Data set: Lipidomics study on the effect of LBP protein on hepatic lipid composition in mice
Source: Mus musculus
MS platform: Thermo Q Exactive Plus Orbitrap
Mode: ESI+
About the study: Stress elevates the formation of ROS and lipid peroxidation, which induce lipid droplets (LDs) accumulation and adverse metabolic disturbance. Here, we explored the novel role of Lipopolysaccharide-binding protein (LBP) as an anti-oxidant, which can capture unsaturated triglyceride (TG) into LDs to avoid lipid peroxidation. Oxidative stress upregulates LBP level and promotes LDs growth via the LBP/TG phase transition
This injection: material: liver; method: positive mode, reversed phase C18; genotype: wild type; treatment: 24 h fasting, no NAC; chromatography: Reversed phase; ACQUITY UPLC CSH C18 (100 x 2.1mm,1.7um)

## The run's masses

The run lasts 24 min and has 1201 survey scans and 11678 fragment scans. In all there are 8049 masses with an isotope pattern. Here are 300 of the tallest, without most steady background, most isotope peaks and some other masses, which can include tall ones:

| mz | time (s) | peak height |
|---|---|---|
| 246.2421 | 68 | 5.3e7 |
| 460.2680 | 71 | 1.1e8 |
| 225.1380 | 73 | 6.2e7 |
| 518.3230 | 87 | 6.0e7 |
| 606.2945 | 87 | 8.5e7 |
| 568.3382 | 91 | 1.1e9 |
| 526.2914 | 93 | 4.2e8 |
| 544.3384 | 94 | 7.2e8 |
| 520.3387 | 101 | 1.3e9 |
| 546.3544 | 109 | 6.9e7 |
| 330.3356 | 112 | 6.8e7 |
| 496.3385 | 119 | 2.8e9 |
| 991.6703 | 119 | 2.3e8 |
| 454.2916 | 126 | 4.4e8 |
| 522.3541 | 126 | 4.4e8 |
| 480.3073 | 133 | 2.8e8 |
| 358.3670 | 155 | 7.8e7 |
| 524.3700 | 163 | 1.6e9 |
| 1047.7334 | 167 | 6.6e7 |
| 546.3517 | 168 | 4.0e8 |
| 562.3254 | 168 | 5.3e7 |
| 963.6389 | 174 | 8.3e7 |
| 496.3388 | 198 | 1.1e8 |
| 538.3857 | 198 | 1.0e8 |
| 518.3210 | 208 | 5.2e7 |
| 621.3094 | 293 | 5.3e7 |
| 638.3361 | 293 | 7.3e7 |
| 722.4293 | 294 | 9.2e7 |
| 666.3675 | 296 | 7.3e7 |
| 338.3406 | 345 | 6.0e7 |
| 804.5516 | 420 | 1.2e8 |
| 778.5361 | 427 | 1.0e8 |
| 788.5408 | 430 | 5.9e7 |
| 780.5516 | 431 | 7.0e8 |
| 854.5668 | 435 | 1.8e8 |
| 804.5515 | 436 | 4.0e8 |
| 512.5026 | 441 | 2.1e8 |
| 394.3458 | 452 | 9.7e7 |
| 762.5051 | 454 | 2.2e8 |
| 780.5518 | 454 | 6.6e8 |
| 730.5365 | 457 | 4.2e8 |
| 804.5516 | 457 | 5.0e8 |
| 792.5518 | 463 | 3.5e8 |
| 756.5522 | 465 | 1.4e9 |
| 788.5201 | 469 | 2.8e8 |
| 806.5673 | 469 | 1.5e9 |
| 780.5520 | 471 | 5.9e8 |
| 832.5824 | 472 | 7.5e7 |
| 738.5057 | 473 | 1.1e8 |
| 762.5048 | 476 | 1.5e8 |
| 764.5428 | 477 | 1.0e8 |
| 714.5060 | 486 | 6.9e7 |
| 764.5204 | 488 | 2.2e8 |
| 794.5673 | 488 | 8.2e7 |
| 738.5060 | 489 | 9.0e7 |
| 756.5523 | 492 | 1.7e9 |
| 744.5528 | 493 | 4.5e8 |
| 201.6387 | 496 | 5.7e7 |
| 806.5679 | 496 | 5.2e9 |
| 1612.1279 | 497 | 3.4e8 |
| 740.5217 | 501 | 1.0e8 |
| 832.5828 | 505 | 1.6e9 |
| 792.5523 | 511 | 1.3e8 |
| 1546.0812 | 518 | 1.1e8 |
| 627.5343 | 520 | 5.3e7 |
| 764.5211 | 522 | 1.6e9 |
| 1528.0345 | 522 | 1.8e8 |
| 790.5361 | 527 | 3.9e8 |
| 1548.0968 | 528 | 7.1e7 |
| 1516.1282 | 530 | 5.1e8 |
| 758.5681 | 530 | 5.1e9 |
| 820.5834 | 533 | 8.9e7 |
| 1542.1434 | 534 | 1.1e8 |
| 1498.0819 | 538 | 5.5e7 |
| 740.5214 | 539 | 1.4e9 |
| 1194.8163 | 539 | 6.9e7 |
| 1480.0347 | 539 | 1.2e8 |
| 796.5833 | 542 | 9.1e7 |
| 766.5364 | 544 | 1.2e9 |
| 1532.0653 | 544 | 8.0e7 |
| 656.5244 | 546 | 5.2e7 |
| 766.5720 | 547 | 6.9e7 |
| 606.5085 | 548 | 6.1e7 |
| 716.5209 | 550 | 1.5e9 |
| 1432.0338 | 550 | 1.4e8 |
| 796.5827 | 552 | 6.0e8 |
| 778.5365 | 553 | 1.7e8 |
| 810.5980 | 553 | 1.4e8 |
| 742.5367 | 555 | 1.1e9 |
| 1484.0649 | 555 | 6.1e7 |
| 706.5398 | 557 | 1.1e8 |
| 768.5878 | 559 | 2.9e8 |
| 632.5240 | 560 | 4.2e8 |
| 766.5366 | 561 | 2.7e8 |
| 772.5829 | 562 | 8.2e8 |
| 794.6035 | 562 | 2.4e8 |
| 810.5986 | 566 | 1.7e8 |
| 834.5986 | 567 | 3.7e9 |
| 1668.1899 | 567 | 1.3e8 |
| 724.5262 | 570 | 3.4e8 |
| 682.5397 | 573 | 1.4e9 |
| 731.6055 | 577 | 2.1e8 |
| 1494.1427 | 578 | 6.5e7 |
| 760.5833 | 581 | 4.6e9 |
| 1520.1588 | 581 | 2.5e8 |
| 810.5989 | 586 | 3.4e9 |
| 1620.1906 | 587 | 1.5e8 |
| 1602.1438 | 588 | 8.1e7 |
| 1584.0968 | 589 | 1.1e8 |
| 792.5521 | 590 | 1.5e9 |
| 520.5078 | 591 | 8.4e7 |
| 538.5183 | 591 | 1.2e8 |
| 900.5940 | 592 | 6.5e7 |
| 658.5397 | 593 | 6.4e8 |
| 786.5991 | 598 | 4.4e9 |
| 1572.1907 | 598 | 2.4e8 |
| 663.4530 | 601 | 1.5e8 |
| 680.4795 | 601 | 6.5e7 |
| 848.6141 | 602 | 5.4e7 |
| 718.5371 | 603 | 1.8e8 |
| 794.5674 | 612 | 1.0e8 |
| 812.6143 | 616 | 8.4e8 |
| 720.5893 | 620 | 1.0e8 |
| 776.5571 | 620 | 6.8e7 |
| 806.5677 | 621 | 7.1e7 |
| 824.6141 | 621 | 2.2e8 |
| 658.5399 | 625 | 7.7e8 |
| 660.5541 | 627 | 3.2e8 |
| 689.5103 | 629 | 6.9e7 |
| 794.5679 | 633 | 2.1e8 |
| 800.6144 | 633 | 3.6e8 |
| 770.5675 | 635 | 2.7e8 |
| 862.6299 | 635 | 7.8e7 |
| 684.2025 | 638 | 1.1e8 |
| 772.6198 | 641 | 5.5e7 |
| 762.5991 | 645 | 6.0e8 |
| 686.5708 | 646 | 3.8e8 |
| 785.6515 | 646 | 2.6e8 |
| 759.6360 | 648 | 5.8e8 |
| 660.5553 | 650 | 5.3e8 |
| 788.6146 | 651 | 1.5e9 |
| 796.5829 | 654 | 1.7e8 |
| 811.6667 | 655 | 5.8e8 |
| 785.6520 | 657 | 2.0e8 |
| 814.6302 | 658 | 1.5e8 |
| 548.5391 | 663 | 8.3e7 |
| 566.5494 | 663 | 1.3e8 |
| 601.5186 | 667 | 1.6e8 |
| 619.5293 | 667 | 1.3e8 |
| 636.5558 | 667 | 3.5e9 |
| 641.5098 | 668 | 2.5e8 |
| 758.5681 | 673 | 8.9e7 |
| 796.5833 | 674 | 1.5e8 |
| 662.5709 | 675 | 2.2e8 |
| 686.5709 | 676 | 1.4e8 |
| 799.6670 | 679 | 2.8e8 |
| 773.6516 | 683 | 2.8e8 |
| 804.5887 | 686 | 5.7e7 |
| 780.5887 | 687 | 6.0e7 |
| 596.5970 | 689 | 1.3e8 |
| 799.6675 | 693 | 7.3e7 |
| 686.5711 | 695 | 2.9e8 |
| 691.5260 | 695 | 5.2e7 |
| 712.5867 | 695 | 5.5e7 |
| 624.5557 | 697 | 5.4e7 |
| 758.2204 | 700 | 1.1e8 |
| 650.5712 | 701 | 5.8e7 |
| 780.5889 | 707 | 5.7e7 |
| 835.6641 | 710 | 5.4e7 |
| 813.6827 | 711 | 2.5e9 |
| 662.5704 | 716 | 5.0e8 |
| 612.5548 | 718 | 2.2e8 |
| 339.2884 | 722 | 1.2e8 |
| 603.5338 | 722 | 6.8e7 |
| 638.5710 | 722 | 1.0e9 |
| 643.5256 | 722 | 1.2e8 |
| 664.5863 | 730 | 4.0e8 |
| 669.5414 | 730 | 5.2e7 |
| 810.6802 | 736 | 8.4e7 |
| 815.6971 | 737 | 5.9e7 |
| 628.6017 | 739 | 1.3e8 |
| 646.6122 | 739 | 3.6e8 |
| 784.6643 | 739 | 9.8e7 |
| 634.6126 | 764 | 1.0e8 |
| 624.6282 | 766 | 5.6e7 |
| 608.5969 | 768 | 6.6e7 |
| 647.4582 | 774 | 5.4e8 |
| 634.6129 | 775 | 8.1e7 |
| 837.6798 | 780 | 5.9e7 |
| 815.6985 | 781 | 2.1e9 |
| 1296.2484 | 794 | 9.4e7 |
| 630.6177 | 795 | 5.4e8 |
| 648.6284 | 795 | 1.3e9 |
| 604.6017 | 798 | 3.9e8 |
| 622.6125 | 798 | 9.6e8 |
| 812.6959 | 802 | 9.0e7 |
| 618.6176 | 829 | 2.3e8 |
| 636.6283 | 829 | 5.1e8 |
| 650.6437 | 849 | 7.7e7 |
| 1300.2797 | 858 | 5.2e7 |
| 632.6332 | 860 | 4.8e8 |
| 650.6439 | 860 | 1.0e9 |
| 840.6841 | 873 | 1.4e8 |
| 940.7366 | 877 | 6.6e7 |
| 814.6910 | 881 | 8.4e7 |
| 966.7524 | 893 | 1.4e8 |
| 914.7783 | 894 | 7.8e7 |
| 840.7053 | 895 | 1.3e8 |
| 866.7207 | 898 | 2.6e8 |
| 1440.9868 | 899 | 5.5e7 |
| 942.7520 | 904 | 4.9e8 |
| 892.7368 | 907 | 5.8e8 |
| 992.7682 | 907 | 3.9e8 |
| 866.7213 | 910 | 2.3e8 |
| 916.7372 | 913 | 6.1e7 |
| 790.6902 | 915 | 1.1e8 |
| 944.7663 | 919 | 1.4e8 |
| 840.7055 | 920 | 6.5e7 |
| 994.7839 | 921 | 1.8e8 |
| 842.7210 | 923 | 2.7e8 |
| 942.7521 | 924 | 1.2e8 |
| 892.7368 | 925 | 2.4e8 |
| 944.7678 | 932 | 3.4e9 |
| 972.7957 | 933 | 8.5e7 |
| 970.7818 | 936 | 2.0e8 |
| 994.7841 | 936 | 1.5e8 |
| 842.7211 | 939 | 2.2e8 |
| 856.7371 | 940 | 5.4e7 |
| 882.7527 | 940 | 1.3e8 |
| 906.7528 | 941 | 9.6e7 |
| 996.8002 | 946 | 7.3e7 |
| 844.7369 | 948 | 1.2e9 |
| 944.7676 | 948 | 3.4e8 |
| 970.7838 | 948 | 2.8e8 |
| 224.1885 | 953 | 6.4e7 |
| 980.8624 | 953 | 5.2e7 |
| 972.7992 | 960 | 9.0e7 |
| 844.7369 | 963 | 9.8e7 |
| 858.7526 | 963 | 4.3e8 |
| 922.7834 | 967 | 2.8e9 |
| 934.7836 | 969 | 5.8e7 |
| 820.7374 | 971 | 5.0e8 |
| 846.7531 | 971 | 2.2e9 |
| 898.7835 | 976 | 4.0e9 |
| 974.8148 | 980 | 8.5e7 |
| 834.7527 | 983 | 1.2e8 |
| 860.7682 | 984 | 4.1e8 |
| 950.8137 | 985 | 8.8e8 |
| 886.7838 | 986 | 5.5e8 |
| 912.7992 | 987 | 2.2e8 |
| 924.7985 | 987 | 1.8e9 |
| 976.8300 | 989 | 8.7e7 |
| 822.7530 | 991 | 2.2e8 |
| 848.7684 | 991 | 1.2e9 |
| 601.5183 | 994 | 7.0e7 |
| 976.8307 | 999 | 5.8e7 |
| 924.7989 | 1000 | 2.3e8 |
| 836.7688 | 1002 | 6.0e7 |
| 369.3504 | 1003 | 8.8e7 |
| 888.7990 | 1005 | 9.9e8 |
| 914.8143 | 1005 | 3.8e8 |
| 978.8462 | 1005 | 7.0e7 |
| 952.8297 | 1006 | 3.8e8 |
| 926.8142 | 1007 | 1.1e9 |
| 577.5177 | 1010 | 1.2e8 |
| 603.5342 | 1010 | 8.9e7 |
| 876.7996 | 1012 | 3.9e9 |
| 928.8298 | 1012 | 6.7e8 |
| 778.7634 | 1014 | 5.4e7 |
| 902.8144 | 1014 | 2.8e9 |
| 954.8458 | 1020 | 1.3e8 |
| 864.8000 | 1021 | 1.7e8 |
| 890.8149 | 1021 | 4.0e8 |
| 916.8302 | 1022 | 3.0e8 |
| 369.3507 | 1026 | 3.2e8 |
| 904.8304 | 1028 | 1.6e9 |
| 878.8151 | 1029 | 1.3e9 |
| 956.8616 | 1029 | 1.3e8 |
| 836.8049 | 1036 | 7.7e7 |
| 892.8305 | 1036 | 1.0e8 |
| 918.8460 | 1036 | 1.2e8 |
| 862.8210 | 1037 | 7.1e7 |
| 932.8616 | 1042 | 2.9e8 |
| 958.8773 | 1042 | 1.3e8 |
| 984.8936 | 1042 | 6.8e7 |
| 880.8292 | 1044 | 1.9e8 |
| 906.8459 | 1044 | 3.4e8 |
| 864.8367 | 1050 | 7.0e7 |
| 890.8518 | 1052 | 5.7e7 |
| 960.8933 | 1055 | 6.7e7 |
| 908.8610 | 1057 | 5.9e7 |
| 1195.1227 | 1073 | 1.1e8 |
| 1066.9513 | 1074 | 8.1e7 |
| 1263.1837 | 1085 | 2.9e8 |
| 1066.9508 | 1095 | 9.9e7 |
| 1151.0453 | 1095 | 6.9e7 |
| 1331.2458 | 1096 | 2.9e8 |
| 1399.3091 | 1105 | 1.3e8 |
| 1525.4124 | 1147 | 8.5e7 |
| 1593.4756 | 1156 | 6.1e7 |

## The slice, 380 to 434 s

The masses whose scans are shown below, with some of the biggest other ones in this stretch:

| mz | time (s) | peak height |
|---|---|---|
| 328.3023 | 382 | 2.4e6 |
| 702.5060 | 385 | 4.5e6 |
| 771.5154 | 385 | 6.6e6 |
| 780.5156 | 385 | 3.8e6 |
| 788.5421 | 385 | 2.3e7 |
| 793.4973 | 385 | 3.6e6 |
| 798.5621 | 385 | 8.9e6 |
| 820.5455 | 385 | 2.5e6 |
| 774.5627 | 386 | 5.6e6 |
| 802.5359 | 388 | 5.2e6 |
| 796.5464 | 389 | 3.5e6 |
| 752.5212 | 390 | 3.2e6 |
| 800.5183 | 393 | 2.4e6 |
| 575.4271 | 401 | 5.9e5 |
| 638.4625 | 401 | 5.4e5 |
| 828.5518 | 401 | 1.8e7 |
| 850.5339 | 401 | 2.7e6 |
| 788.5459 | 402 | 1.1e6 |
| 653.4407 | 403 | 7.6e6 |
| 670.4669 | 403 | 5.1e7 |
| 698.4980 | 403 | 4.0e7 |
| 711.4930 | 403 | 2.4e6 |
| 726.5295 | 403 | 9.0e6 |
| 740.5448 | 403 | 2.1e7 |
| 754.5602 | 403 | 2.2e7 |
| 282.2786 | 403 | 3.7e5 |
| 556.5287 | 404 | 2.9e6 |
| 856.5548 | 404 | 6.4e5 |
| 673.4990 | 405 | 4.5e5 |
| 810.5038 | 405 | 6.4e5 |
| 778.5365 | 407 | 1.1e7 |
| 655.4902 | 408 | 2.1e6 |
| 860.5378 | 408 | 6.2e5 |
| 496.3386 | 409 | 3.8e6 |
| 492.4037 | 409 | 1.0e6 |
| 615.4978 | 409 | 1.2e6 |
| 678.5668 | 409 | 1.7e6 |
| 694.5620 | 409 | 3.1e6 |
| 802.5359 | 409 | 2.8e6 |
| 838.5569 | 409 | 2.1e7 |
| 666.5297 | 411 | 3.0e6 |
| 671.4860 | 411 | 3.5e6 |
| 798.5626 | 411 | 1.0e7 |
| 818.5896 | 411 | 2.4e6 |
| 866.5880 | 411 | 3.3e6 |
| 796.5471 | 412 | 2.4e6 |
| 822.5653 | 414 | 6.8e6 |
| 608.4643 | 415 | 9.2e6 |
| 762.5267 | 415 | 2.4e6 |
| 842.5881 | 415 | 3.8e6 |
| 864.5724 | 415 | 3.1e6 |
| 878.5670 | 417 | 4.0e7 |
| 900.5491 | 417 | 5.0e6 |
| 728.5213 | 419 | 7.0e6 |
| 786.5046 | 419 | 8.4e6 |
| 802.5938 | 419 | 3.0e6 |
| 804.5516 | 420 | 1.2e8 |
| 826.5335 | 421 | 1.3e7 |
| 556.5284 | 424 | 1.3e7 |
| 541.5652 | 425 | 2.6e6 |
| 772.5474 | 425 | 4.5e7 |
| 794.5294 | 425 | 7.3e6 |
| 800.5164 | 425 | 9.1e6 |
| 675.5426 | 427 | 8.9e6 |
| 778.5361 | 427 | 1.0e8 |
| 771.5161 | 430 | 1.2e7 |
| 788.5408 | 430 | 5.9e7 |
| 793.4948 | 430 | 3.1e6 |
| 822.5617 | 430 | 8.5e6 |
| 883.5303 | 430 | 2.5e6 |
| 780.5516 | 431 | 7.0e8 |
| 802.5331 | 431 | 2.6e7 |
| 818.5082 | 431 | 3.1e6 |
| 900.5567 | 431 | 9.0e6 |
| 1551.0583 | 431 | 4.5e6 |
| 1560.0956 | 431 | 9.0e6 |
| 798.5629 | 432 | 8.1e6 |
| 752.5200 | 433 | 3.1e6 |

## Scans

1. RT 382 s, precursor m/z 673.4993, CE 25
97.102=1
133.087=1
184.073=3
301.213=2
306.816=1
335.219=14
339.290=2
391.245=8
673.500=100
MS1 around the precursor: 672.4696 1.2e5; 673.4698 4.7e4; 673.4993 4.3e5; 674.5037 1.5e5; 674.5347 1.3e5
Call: Ion formula probably C39H70NaO7+.

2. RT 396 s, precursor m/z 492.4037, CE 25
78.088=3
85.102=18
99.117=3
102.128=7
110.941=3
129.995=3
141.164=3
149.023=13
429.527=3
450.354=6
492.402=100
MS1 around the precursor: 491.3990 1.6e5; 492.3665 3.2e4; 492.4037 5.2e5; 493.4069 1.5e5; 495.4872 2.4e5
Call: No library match. No confident formula. Fragments with one fitting formula: 141.164 C10H21+, 102.128 C6H16N+, 99.117 C7H15+, 85.102 C6H13+.

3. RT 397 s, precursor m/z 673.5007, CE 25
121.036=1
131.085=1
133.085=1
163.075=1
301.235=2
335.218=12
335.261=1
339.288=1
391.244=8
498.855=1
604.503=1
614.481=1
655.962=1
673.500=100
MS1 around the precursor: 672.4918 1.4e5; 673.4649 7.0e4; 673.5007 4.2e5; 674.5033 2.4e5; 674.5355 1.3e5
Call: Ion formula probably C39H70NaO7+. Another ion of the same compound would help confirm this.

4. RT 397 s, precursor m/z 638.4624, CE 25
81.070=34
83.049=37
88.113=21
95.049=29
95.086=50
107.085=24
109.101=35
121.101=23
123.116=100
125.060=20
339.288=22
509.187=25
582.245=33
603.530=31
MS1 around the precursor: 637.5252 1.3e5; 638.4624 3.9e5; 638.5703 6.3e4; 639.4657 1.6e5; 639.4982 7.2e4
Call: Ion formula probably C36H64NO8+. A better scan would help confirm this.

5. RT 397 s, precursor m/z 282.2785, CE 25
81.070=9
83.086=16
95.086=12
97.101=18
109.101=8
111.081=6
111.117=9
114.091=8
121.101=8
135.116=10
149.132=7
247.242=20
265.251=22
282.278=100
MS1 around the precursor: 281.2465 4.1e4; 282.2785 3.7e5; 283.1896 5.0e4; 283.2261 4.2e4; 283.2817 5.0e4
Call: [M+H]+ of FA 18:1 amide, C18H35NO; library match, given at the level the spectrum supports.

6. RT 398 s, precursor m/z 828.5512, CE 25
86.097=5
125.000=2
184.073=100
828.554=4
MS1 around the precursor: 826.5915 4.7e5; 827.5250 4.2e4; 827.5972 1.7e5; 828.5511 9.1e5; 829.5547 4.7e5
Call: Probably PC 40:9, C48H78NO8P, as [M+H]+.

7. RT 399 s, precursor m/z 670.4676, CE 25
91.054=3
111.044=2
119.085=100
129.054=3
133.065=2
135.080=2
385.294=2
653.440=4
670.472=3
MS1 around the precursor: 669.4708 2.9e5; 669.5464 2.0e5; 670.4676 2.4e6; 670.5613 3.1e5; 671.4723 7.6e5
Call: Ion formula probably C40H64NO7+.

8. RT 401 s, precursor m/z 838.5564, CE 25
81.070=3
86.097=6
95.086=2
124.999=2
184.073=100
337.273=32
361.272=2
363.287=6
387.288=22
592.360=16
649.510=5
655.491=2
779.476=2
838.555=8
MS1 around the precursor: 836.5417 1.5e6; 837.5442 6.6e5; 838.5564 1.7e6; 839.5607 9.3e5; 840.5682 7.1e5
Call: Ion C46H81NO10P+, likely [M+H]+ of C46H80NO10P; structure open. Class: Glycerophospholipids.

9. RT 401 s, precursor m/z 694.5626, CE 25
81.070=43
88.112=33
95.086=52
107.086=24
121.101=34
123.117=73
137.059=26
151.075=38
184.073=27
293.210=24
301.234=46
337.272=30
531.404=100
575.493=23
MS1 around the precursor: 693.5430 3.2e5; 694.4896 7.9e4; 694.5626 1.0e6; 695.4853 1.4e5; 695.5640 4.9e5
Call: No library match. No confident formula. Fragments with one fitting formula: 123.117 C9H15+, 121.101 C9H13+, 95.086 C7H11+, 88.112 C5H14N+, 81.070 C6H9+.

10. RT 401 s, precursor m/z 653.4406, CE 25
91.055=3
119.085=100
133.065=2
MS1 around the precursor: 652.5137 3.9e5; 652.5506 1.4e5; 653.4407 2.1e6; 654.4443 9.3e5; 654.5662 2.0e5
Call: Ion formula probably C40H61O7+. Another ion of the same compound would help confirm this.

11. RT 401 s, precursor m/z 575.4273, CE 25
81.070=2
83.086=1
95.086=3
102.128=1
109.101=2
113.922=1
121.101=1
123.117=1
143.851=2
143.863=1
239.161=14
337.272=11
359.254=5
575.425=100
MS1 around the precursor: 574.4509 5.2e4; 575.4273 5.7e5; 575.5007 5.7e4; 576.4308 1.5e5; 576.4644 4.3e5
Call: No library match. No confident formula. Fragments with one fitting formula: 121.101 C9H13+, 109.101 C8H13+, 95.086 C7H11+, 83.086 C6H11+, 81.070 C6H9+.

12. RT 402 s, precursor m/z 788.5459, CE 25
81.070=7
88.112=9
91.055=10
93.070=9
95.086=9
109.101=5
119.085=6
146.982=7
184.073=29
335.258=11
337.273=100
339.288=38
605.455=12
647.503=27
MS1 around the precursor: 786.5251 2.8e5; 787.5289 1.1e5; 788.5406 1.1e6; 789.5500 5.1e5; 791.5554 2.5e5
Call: Ion formula probably C42H79NO10P+. Class: Glycerophospholipids. A better scan would help confirm this.

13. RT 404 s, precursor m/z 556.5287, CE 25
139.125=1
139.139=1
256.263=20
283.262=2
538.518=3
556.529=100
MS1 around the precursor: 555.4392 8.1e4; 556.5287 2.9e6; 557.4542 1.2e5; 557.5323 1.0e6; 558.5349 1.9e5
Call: The ion is C34H70NO4+.

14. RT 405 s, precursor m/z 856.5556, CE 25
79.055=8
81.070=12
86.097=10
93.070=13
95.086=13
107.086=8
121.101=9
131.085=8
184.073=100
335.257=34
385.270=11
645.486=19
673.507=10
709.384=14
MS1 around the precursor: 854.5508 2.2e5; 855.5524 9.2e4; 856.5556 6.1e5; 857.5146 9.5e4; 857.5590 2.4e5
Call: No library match. No confident formula. Fragments with one fitting formula: 121.101 C9H13+, 95.086 C7H11+, 93.070 C7H9+, 86.097 C5H12N+, 81.070 C6H9+.

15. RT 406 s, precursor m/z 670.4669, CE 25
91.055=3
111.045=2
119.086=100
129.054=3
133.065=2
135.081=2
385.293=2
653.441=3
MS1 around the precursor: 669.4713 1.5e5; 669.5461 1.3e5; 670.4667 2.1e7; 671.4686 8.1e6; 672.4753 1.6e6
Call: Ion formula probably C40H64NO7+.

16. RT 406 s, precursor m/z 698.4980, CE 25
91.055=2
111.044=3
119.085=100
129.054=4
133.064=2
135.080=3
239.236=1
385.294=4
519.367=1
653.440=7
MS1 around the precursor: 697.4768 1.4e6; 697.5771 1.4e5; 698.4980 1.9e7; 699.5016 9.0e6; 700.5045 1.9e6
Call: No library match. Ranked ion formulas (unconfirmed): C42H68NO7+, score 0.87. The first would be C42H67NO7 as [M+H]+. Fragments with one fitting formula: 119.085 C9H11+.

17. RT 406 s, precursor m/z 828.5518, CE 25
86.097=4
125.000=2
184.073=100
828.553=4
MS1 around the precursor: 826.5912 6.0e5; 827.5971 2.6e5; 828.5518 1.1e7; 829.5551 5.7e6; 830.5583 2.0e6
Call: Probably PC 40:9, C48H78NO8P, as [M+H]+.

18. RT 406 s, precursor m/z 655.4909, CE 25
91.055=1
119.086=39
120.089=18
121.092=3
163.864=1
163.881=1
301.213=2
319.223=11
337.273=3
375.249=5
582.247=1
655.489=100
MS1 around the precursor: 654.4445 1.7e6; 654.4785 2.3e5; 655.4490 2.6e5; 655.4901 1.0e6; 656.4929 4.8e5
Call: Ion formula probably C39H68NaO6+.

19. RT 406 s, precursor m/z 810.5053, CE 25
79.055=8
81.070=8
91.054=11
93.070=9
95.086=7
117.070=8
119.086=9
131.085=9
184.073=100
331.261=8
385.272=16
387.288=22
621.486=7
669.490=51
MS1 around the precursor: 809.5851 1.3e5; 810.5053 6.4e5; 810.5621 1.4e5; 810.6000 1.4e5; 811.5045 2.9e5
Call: The ion is C47H73NO8P+. Class: Glycerophospholipids.

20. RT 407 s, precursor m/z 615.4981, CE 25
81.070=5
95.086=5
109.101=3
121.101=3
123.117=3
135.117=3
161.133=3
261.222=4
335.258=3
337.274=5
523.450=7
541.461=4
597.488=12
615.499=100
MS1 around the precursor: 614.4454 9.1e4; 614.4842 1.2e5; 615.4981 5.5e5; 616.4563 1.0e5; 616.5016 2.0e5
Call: Peaks explained: 597.488 C39H65O4+, 523.450 C36H59O2+, 337.274 C21H37O3+, 261.222 C18H29O+, 95.086 C7H11+, 81.070 C6H9+. The ion is C39H67O5+. Class: Glycerolipids.

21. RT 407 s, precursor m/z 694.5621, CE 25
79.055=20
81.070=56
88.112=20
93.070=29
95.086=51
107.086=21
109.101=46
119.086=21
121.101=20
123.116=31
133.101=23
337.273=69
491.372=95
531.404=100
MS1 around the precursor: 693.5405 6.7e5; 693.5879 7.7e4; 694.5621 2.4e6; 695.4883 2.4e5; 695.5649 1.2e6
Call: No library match. Ranked ion formulas (unconfirmed): C41H76NO7+, score 0.52. The first would be C41H75NO7 as [M+H]+. Assuming C41H76NO7+: fragments: 491.372 C30H51O5+, 337.273 C21H37O3+, 81.070 C6H9+.

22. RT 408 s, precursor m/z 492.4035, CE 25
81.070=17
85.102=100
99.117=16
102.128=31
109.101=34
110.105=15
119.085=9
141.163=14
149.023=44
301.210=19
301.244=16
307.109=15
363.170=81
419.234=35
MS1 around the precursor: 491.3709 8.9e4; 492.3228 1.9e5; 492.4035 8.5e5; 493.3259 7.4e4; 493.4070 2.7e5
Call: Ion formula probably C30H54NO4+.

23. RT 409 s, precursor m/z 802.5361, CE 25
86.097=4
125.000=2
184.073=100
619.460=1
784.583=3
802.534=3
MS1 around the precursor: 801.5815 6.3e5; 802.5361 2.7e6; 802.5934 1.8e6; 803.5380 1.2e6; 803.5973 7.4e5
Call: Peaks explained: 184.073 C5H15NO4P+, 86.097 C5H12N+. Lipid: PC 38:8 (C46H76NO8P, [M+H]+). Only the total of carbons and double bonds is known.

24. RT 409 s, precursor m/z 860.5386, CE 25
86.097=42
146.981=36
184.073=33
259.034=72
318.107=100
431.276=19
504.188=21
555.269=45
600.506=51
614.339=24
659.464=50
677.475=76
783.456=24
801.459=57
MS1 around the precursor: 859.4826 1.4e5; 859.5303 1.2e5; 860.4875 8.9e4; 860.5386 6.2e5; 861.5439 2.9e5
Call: Comes out with scan 8, and together they fit one molecule, C46H80NO10P, as [M+H]+ there and [M+Na]+ here. Probably PS 40:5, C46H80NO10P, as [M+Na]+. Another ion of the same compound would help confirm this.

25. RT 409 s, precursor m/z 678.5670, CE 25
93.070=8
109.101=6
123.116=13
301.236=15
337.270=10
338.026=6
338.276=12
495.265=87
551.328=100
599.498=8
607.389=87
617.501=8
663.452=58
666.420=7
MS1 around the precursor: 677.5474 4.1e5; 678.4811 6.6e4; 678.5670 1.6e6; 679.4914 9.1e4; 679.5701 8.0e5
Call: Ion formula probably C41H76NO6+. Much of the strong signal is not assigned to this ion.

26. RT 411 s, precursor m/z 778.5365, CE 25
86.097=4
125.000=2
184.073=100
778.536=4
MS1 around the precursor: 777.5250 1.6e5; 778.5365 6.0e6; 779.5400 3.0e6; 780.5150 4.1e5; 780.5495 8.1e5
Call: Assigned product ions: 184.073 C5H15NO4P+, 86.097 C5H12N+. Ion C44H77NO8P+, likely [M+H]+ of C44H76NO8P; structure open. Class: Glycerophospholipids.

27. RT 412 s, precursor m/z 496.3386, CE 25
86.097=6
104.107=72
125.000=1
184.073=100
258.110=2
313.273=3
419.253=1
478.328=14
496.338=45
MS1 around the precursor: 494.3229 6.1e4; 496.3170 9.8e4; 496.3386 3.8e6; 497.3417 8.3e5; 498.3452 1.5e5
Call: Fragment formulas: 184.073 C5H15NO4P+, 104.107 C5H14NO+, 86.097 C5H12N+. Lipid: LPC 16:0 (C24H50NO7P, [M+H]+).

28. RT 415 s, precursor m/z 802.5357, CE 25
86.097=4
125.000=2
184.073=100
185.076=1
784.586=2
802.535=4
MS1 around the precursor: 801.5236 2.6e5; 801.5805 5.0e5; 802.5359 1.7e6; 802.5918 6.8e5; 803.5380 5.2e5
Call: Assigned ions: 184.073 C5H15NO4P+, 86.097 C5H12N+. PC 38:8, C46H76NO8P, [M+H]+; phosphatidylcholine by its class-specific fragments. Sum composition; the individual chains are not resolved.

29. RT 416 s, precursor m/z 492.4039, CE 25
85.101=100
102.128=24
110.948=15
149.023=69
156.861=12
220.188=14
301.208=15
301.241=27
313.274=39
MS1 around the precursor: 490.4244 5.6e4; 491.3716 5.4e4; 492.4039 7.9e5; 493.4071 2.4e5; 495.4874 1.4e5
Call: The ion is C30H54NO4+.

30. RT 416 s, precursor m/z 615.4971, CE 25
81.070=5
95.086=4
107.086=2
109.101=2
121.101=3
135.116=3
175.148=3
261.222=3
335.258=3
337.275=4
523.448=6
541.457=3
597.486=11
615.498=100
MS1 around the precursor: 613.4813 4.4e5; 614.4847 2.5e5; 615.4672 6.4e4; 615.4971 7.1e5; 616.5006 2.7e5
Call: Ion C39H67O5+, likely [M+H]+ of C39H66O5; structure open. Class: Glycerolipids.

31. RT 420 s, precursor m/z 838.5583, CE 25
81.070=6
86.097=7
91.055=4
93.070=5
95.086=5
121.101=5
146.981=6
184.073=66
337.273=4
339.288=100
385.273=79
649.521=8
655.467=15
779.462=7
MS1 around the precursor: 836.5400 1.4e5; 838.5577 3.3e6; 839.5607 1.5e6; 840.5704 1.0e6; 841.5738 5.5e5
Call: Elutes with scan 24, and the two masses fit one molecule, C46H80NO10P, as [M+Na]+ there and [M+H]+ here. That would make the ion C46H81NO10P+.

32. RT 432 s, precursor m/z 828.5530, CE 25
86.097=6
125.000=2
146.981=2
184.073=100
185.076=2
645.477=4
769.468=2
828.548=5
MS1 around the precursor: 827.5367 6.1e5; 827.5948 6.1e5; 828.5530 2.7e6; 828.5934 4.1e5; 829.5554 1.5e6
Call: Assigned ions: 184.073 C5H15NO4P+, 86.097 C5H12N+. Fragments are those of a phosphatidylcholine. Mass fits PC 40:9, C48H78NO8P, as [M+H]+. Only the total of carbons and double bonds is known.

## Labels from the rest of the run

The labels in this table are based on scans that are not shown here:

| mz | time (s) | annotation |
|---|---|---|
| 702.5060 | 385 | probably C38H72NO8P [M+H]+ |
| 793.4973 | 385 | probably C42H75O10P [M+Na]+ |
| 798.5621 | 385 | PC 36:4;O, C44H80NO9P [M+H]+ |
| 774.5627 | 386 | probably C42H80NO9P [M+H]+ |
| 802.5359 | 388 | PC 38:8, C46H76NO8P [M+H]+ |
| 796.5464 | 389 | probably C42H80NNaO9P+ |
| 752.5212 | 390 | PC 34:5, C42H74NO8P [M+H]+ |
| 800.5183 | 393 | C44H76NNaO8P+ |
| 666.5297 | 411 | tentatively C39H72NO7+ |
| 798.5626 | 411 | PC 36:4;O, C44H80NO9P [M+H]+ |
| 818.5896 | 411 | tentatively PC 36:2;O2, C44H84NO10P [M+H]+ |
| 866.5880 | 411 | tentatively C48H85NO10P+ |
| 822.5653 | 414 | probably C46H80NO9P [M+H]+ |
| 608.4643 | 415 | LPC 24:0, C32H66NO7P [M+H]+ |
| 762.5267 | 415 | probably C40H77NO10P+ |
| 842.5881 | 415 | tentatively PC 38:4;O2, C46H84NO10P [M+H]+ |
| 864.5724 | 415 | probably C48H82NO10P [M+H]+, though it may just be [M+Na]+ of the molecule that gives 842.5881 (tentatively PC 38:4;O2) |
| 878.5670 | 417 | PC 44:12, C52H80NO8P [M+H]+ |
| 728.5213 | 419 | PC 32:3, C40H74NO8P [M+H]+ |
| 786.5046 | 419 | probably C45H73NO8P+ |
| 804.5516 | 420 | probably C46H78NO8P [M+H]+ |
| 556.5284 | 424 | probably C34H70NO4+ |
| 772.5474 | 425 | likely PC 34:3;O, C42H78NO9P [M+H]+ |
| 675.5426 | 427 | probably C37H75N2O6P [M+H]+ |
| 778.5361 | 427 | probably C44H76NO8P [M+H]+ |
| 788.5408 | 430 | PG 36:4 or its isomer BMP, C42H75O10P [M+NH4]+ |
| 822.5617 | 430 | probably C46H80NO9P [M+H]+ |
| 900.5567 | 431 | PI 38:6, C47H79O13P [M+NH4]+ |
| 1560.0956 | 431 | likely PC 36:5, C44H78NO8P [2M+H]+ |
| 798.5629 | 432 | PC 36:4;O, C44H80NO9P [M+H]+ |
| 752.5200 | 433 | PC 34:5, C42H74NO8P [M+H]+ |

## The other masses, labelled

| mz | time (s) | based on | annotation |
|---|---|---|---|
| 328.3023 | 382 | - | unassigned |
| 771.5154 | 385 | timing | probably [M+H]+ of the molecule that gives 793.4973 (C42H75O10P) |
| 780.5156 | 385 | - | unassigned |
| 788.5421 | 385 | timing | probably [M+NH4]+ of the molecule that gives 793.4973 (C42H75O10P) |
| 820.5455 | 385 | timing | probably [M+Na]+ of the molecule that gives 798.5621 (PC 36:4;O) |
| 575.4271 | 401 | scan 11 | unassigned |
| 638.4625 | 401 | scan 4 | tentatively C36H64NO8+ |
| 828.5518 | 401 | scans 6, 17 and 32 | likely PC 40:9, C48H78NO8P [M+H]+ |
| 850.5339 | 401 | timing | probably [M+Na]+ of the molecule that gives 828.5518 (likely PC 40:9) |
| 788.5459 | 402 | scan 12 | tentatively C42H79NO10P+ |
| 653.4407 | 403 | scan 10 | tentatively C40H61O7+ |
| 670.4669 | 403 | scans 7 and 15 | tentatively C40H64NO7+ |
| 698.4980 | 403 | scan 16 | unassigned |
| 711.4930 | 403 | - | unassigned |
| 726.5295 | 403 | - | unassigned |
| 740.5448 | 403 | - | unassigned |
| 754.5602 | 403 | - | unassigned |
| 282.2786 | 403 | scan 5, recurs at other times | putatively FA 18:1 amide, C18H35NO [M+H]+, usually a lab contaminant (perhaps background, or a peak's tail) |
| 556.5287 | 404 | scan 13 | C34H70NO4+ |
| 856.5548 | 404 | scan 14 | unassigned |
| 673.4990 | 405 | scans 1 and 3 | tentatively C39H70NaO7+ |
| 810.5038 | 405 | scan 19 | C47H73NO8P+ |
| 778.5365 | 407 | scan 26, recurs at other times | probably C44H76NO8P [M+H]+ (perhaps background, or a peak's tail) |
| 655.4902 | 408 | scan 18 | tentatively C39H68NaO6+ |
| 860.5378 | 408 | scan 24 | likely PS 40:5, C46H80NO10P [M+Na]+ |
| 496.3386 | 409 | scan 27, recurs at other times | LPC 16:0, C24H50NO7P [M+H]+ (perhaps background, or a peak's tail) |
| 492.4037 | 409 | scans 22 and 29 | tentatively C30H54NO4+ |
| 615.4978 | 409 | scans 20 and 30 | probably C39H66O5 [M+H]+ |
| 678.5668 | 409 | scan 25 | tentatively C41H76NO6+ (the spectrum may be mixed) |
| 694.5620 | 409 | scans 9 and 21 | unassigned |
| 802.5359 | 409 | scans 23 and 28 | PC 38:8, C46H76NO8P [M+H]+ |
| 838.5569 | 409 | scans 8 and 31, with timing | probably [M+H]+ of the molecule that gives 860.5378 (likely PS 40:5) |
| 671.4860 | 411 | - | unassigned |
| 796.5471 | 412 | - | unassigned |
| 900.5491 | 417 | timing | probably [M+Na]+ of the molecule that gives 878.5670 (PC 44:12) |
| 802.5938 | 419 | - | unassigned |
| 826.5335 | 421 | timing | probably [M+Na]+ of the molecule that gives 804.5516 (C46H78NO8P) |
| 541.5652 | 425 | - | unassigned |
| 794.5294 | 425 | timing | probably [M+Na]+ of the molecule that gives 772.5474 (likely PC 34:3;O) |
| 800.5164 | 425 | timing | probably [M+Na]+ of the molecule that gives 778.5361 (C44H76NO8P) |
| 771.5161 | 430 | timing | probably [M+H]+ of the molecule that gives 788.5408 (PG 36:4 or its isomer BMP) |
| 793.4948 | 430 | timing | probably [M+Na]+ of the molecule that gives 788.5408 (PG 36:4 or its isomer BMP) |
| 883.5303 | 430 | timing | probably [M+H]+ of the molecule that gives 900.5567 (PI 38:6) |
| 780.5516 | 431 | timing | probably [M+H]+ of the molecule that gives 1560.0956 (likely PC 36:5) |
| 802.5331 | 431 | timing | probably [M+Na]+ of the molecule that gives 1560.0956 (likely PC 36:5) |
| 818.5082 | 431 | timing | probably [M+K]+ of the molecule that gives 1560.0956 (likely PC 36:5) |
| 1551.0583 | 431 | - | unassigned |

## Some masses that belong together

- At 385 s, 2 masses probably come from one molecule, PC 36:4;O (C44H80NO9P): 798.5621 [M+H]+ and 820.5455 [M+Na]+.
- At 385 s, 3 masses probably come from one molecule, C42H75O10P: 793.4973 [M+Na]+, 771.5154 [M+H]+ and 788.5421 [M+NH4]+.
- At 401 s, 2 masses probably come from one molecule, likely PC 40:9 (C48H78NO8P): 828.5518 [M+H]+ and 850.5339 [M+Na]+.
- At 408 s, 2 masses probably come from one molecule, likely PS 40:5 (C46H80NO10P): 860.5378 [M+Na]+ and 838.5569 [M+H]+.
- At 417 s, 2 masses probably come from one molecule, PC 44:12 (C52H80NO8P): 878.5670 [M+H]+ and 900.5491 [M+Na]+.
- At 420 s, 2 masses probably come from one molecule, C46H78NO8P: 804.5516 [M+H]+ and 826.5335 [M+Na]+.
- At 425 s, 2 masses probably come from one molecule, likely PC 34:3;O (C42H78NO9P): 772.5474 [M+H]+ and 794.5294 [M+Na]+.
- At 427 s, 2 masses probably come from one molecule, C44H76NO8P: 778.5361 [M+H]+ and 800.5164 [M+Na]+.
- At 430 s, 3 masses probably come from one molecule, PG 36:4 or its isomer BMP (C42H75O10P): 788.5408 [M+NH4]+, 771.5161 [M+H]+ and 793.4948 [M+Na]+.
- At 431 s, 2 masses probably come from one molecule, PI 38:6 (C47H79O13P): 900.5567 [M+NH4]+ and 883.5303 [M+H]+.
- At 431 s, 4 masses probably come from one molecule, likely PC 36:5 (C44H78NO8P): 1560.0956 [2M+H]+, 780.5516 [M+H]+, 802.5331 [M+Na]+ and 818.5082 [M+K]+.